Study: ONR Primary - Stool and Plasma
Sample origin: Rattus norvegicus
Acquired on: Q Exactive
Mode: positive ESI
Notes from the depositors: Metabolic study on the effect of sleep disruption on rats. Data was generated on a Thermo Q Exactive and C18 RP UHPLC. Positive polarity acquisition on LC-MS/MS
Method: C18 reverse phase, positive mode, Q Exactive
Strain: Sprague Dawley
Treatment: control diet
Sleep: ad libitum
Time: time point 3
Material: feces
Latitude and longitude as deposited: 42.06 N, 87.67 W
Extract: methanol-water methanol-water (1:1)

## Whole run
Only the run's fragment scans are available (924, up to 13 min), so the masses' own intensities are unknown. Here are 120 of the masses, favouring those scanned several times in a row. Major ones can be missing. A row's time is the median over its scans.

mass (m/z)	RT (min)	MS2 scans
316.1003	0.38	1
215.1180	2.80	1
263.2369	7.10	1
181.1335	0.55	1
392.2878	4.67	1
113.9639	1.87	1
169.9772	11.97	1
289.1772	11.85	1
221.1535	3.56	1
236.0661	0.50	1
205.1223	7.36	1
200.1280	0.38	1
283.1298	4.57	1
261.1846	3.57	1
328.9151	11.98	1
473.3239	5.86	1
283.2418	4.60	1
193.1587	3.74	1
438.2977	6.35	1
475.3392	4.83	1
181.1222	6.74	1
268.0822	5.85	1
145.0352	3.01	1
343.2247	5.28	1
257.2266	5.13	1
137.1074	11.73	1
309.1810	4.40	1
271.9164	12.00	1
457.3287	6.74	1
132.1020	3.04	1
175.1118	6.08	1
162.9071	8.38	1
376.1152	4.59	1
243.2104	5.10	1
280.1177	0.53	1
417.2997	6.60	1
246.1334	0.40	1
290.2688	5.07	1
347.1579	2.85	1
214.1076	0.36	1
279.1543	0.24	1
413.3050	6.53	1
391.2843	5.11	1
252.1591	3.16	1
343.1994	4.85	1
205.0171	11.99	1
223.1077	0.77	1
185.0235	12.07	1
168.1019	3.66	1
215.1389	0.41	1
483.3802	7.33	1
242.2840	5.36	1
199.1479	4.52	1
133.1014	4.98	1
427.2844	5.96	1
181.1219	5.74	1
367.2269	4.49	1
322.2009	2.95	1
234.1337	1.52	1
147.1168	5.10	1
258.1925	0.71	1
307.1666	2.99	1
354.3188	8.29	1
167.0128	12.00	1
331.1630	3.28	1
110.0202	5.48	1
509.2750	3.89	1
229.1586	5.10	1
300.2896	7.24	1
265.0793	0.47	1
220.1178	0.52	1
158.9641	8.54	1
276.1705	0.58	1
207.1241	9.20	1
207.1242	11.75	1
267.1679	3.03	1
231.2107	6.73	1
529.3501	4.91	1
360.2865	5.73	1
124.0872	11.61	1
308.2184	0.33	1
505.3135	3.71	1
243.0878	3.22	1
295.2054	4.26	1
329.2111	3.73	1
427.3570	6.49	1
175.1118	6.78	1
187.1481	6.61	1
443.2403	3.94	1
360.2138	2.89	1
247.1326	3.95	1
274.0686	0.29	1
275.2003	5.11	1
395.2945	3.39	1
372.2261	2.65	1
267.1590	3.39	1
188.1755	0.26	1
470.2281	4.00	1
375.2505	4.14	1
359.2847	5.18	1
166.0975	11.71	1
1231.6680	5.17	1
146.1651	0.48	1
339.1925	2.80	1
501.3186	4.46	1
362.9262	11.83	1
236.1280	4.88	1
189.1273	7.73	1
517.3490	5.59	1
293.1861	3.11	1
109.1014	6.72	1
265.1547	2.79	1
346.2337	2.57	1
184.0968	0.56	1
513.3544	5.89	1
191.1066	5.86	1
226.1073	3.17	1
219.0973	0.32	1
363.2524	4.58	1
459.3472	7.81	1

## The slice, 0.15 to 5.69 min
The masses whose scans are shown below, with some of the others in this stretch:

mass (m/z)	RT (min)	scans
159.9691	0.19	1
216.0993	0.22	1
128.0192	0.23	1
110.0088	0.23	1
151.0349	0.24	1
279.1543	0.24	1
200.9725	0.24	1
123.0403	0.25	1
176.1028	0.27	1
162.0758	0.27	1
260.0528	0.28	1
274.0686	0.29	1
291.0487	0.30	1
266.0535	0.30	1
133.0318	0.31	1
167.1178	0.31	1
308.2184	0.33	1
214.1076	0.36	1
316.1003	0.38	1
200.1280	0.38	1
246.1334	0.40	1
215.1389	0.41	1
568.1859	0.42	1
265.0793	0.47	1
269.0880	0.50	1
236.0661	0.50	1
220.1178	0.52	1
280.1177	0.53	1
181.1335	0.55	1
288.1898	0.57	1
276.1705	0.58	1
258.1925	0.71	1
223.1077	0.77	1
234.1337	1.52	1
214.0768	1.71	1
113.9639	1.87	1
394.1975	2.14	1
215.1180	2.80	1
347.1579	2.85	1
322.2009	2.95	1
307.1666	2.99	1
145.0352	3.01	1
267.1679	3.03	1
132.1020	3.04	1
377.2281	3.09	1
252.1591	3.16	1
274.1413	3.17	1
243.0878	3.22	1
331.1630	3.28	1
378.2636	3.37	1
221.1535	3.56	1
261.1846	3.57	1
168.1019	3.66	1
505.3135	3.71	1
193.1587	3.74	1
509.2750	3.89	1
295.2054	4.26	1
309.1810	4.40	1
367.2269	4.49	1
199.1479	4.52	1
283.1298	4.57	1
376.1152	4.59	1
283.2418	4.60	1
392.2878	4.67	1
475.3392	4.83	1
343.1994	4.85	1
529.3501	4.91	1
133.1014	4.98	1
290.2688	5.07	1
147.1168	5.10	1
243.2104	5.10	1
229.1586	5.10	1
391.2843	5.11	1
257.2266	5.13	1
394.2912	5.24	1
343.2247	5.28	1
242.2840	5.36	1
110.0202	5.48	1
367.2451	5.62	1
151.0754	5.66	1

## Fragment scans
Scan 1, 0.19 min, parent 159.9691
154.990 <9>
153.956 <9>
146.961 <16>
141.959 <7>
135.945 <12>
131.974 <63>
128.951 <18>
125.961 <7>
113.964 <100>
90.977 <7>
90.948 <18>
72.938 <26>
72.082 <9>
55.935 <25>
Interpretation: Reads as inorganic or metal-containing ion. (p = 0.80)

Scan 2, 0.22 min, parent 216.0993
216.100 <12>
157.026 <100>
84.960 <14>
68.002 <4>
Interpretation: Losses from the precursor: C3H9N to 157.026. Likely formula C11H15NO2 ([M+Na]+, ion C11H15NNaO2+). (p = 0.72)

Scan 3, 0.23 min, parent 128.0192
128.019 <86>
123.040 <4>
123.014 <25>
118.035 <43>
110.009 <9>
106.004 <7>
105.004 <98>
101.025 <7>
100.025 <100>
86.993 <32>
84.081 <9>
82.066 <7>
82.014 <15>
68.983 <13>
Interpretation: Reads as magnesium adduct ion (MgC3H6NO3+). (p = 0.73)

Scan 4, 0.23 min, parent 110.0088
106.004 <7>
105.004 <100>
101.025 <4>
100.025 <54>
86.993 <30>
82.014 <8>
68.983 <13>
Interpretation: Reads as magnesium adduct ion (MgC3H4NO2+). (p = 0.96)

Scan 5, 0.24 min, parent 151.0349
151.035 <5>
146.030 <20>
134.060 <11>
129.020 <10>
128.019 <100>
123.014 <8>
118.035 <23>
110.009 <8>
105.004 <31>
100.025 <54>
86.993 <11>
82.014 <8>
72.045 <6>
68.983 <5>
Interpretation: Reads as magnesium adduct ion (MgC5H7N2O2+). (p = 0.79)

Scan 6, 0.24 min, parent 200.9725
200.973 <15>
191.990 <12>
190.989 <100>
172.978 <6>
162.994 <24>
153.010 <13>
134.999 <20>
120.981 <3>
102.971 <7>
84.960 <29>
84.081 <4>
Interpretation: Reads as calcium adduct ion (CaC8H3NO3+). (p = 0.93)

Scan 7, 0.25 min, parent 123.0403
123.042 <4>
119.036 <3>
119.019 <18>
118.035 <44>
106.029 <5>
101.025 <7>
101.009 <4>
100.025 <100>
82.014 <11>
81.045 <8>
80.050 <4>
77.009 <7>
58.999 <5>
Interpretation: Reads as magnesium adduct ion (MgC4H7N2O+). (p = 0.82)

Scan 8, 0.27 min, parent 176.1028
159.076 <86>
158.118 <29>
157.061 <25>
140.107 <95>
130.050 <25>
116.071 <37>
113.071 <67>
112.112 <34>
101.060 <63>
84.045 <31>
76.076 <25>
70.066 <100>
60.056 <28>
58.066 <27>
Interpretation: Losses from the precursor: NH3 to 159.076. Fragment formulas: 159.076 C6H11N2O3+, 70.066 C4H8N+. Likely Citrulline, NC(=O)NCCCC(N)C(=O)O (C6H13N3O3, [M+H]+). (p = 0.86). Likely class: Carboxylic acids and derivatives.
Candidates for C6H13N3O3 [M+H]+, with the chance of each: Citrulline, NC(=O)NCCCC(N)C(=O)O, p=0.86; none of these, p=0.14

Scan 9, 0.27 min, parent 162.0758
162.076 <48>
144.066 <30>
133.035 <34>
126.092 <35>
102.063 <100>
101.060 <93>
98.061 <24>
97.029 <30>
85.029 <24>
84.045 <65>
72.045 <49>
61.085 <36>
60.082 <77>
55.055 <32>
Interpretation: Losses from the precursor: H2O to 144.066, CH2O2 + H2O to 98.061. Composition C6H12NO4+; not identified further. (p = 1.00).
Candidates for C6H13NO5 [M+H-H2O]+, with the chance of each: Glucosamine, NC1C(O)OC(CO)C(O)C1O, p=0.11; 2-amino-6-(hydroxymethyl)oxane-3,4,5-triol, NC1OC(CO)C(O)C(O)C1O, p=0.09; 3-amino-3-deoxy-glucopyranose, NC1C(O)C(O)OC(CO)C1O, p=0.04; none of these, p=0.76

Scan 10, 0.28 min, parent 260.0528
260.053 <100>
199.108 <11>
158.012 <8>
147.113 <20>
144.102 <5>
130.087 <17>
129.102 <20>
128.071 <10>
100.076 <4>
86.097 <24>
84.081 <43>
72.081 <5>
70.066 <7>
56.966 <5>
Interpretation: Likely formula C8H15NO6 ([M+K]+, ion C8H15KNO6+). Another ion of the same compound would help confirm this. (p = 0.70)

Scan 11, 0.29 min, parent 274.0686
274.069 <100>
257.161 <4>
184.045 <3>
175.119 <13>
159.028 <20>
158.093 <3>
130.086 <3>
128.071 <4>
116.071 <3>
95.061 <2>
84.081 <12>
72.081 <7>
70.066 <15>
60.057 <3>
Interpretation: Best ion formula, uncertain: C9H17KNO6+. Another ion of the same compound would help confirm this.

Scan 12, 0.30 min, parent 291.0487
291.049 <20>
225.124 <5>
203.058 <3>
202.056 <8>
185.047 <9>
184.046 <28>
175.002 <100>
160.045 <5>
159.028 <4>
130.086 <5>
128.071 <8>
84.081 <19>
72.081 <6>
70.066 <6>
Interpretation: Likely formula C10H12N4O4 ([M+K]+, ion C10H12KN4O4+). Another ion of the same compound would help confirm this. (p = 0.74)

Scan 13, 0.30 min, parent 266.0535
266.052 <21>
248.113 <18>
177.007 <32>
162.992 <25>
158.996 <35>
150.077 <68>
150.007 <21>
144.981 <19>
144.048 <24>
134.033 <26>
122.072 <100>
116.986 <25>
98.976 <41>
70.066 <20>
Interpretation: Tentatively Deoxycytidine, N=c1ccn(C2CC(O)C(CO)O2)c(O)n1 (C9H13N3O4, [M+K]+). This scan alone may not settle the call. (p = 0.55).
Candidates for C9H13N3O4 [M+K]+, with the chance of each: Deoxycytidine, N=c1ccn(C2CC(O)C(CO)O2)c(O)n1, p=0.55; none of these, p=0.45

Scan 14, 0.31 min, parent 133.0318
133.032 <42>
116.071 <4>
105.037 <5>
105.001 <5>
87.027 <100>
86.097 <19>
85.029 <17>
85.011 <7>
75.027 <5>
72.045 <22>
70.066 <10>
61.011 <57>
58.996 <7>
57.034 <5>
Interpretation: Losses from the precursor: CH2O2 to 87.027, CH4S to 85.029. Low-mass fragments fit 85.029 C4H5O2+, 72.045 C3H6NO+.

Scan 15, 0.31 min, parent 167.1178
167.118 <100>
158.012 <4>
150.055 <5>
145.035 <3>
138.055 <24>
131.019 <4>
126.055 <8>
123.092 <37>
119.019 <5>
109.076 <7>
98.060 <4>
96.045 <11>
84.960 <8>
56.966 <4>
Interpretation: Composition C9H15N2O+; not identified further.

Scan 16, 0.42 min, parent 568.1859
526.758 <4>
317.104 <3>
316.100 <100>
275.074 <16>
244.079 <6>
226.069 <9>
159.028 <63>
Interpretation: No confident match or formula.

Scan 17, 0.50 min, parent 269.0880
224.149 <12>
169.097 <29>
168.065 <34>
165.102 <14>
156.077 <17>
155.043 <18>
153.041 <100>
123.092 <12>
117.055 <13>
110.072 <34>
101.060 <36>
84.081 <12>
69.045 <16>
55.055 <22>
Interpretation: Best ion formula, uncertain: C10H13N4O5+. Another ion of the same compound would help confirm this. (p = 0.78)

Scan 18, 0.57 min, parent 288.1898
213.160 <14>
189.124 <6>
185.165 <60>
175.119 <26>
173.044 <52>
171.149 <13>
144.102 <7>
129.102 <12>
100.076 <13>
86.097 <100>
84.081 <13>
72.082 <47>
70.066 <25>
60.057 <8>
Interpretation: Low-mass fragments fit 86.097 C5H12N+, 84.081 C5H10N+.

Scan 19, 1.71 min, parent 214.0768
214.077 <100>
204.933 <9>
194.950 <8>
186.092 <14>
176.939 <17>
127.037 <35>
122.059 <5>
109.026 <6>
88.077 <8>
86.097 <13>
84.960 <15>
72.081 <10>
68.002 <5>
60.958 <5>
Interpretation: Low-mass fragments fit 86.097 C5H12N+, 72.081 C4H10N+.

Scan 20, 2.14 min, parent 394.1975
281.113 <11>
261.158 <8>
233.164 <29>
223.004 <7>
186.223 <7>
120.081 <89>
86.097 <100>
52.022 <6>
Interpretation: [M+H]+ of C19H27N3O6; a weak lead is Ile-Phe-Asp, CCC(C)C(N)C(=O)NC(Cc1ccccc1)C(=O)NC(CC(=O)O)C(=O)O or something close to it. (p = 0.51)

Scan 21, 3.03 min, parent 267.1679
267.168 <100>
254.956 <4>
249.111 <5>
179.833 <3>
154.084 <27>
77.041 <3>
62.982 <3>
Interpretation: Likely formula C12H24N2O3 ([M+Na]+, ion C12H24N2NaO3+). (p = 0.82). Likely class: Carboxylic acids and derivatives.
Candidates for C12H24N2O3 [M+Na]+, with the chance of each: Leucylleucine, CC(C)CC(N)C(=O)NC(CC(C)C)C(=O)O, p=0.30; none of these, p=0.70

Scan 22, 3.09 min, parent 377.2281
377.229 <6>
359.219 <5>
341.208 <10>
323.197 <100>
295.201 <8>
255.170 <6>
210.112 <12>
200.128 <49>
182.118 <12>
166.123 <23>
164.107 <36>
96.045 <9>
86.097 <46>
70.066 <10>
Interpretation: Losses from the precursor: 3 H2O to 323.197. Likely formula C17H32N2O7 ([M+H]+, ion C17H33N2O7+). (p = 0.88)

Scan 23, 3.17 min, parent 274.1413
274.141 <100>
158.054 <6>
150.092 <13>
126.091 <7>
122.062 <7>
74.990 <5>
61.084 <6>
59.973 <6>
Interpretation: Composition C14H21NNaO3+; not identified further. Another ion of the same compound would help confirm this.

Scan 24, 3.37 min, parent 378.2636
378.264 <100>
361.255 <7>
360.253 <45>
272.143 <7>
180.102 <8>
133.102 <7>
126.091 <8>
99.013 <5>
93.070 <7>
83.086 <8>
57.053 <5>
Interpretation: Assigned product ions: 180.102 C10H14NO2+, 133.102 C10H13+, 126.091 C7H12NO+, 93.070 C7H9+, 83.086 C6H11+. Composition C22H36NO4+; not identified further.

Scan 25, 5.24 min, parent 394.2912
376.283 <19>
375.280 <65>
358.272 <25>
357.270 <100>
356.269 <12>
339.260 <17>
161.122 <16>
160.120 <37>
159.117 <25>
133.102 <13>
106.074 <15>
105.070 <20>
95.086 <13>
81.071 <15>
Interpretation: Low-mass fragments fit 159.117 C12H15+, 105.070 C8H9+.

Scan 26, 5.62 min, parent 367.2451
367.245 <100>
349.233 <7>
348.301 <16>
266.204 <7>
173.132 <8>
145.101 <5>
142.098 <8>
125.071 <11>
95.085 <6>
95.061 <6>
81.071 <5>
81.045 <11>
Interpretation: Best ion formula, uncertain: C19H36NaO5+. Another ion of the same compound would help confirm this.

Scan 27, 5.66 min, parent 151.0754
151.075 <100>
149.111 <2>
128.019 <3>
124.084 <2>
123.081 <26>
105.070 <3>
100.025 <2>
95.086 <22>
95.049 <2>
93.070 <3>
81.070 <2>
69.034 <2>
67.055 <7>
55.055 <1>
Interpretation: Likely formula C9H10O2 ([M+H]+, ion C9H11O2+). (p = 0.71).
Candidates for C9H10O2 [M+H]+, with the chance of each: 2-Ethyl-4-(2-furanyl)-2-propenal, CCC(C=O)=Cc1ccco1, p=0.12; 2-methyl-3-(3-methylfuran-2-yl)prop-2-enal, CC(C=O)=Cc1occc1C, p=0.06; none of these, p=0.82

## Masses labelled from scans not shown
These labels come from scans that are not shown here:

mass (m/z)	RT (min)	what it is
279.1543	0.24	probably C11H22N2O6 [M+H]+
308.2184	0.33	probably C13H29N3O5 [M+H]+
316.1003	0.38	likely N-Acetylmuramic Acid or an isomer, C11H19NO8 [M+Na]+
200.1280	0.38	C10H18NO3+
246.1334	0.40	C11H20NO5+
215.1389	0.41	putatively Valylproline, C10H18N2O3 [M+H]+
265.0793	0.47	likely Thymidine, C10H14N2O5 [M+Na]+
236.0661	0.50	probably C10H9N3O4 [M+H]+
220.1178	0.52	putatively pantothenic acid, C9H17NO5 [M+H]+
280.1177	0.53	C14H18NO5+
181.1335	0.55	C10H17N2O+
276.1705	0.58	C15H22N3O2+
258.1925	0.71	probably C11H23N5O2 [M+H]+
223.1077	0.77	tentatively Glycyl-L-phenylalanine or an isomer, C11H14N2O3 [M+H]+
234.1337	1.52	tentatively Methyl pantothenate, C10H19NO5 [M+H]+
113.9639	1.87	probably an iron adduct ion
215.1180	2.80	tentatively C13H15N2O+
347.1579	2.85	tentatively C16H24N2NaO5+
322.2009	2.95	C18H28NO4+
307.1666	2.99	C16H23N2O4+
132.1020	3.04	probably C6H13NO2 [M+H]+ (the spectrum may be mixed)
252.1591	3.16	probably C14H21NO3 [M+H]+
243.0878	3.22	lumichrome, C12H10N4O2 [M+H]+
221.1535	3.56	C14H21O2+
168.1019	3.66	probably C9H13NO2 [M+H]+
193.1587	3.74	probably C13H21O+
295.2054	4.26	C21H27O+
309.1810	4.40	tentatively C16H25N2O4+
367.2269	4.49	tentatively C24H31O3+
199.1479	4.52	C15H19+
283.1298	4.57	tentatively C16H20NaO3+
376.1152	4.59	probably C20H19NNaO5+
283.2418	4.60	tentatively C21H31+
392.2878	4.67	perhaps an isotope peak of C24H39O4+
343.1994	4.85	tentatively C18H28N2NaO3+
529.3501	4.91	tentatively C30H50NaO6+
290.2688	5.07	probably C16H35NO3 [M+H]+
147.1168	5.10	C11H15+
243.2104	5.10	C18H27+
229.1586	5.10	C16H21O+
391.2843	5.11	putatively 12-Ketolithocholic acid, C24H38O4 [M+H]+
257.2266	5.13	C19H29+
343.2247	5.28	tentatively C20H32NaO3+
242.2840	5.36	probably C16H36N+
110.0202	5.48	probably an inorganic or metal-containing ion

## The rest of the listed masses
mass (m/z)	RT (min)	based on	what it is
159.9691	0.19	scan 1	probably an inorganic or metal-containing ion
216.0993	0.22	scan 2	probably C11H15NO2 [M+Na]+
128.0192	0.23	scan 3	probably a magnesium adduct ion
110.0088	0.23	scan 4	probably a magnesium adduct ion
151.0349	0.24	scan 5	probably a magnesium adduct ion
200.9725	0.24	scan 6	probably a calcium adduct ion
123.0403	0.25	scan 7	probably a magnesium adduct ion
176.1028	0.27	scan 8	likely Citrulline, C6H13N3O3 [M+H]+
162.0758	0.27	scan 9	C6H12NO4+
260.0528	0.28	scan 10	probably C8H15NO6 [M+K]+
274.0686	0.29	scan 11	tentatively C9H17KNO6+
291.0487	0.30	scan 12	probably C10H12N4O4 [M+K]+
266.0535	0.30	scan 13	tentatively Deoxycytidine, C9H13N3O4 [M+K]+
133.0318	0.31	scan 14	unlabelled
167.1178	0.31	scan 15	probably C9H15N2O+
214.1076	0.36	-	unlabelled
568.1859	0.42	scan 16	unlabelled
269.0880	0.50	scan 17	tentatively C10H13N4O5+
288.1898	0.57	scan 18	unlabelled
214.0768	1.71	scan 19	unlabelled
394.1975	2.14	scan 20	tentatively Ile-Phe-Asp or an isomer, C19H27N3O6 [M+H]+
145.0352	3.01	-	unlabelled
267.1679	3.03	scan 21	probably C12H24N2O3 [M+Na]+
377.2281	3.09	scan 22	probably C17H32N2O7 [M+H]+
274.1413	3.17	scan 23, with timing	probably [M+Na]+ of the molecule that gives 252.1591 (C14H21NO3)
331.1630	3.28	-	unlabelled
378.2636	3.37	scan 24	probably C22H36NO4+
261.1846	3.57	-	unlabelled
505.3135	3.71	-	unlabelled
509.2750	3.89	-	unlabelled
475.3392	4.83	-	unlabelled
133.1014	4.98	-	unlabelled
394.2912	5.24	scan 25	unlabelled
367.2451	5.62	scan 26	tentatively C19H36NaO5+
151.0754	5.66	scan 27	probably C9H10O2 [M+H]+

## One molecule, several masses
- At 3.16 min, 2 masses probably come from one molecule, C14H21NO3: 252.1591 [M+H]+ and 274.1413 [M+Na]+.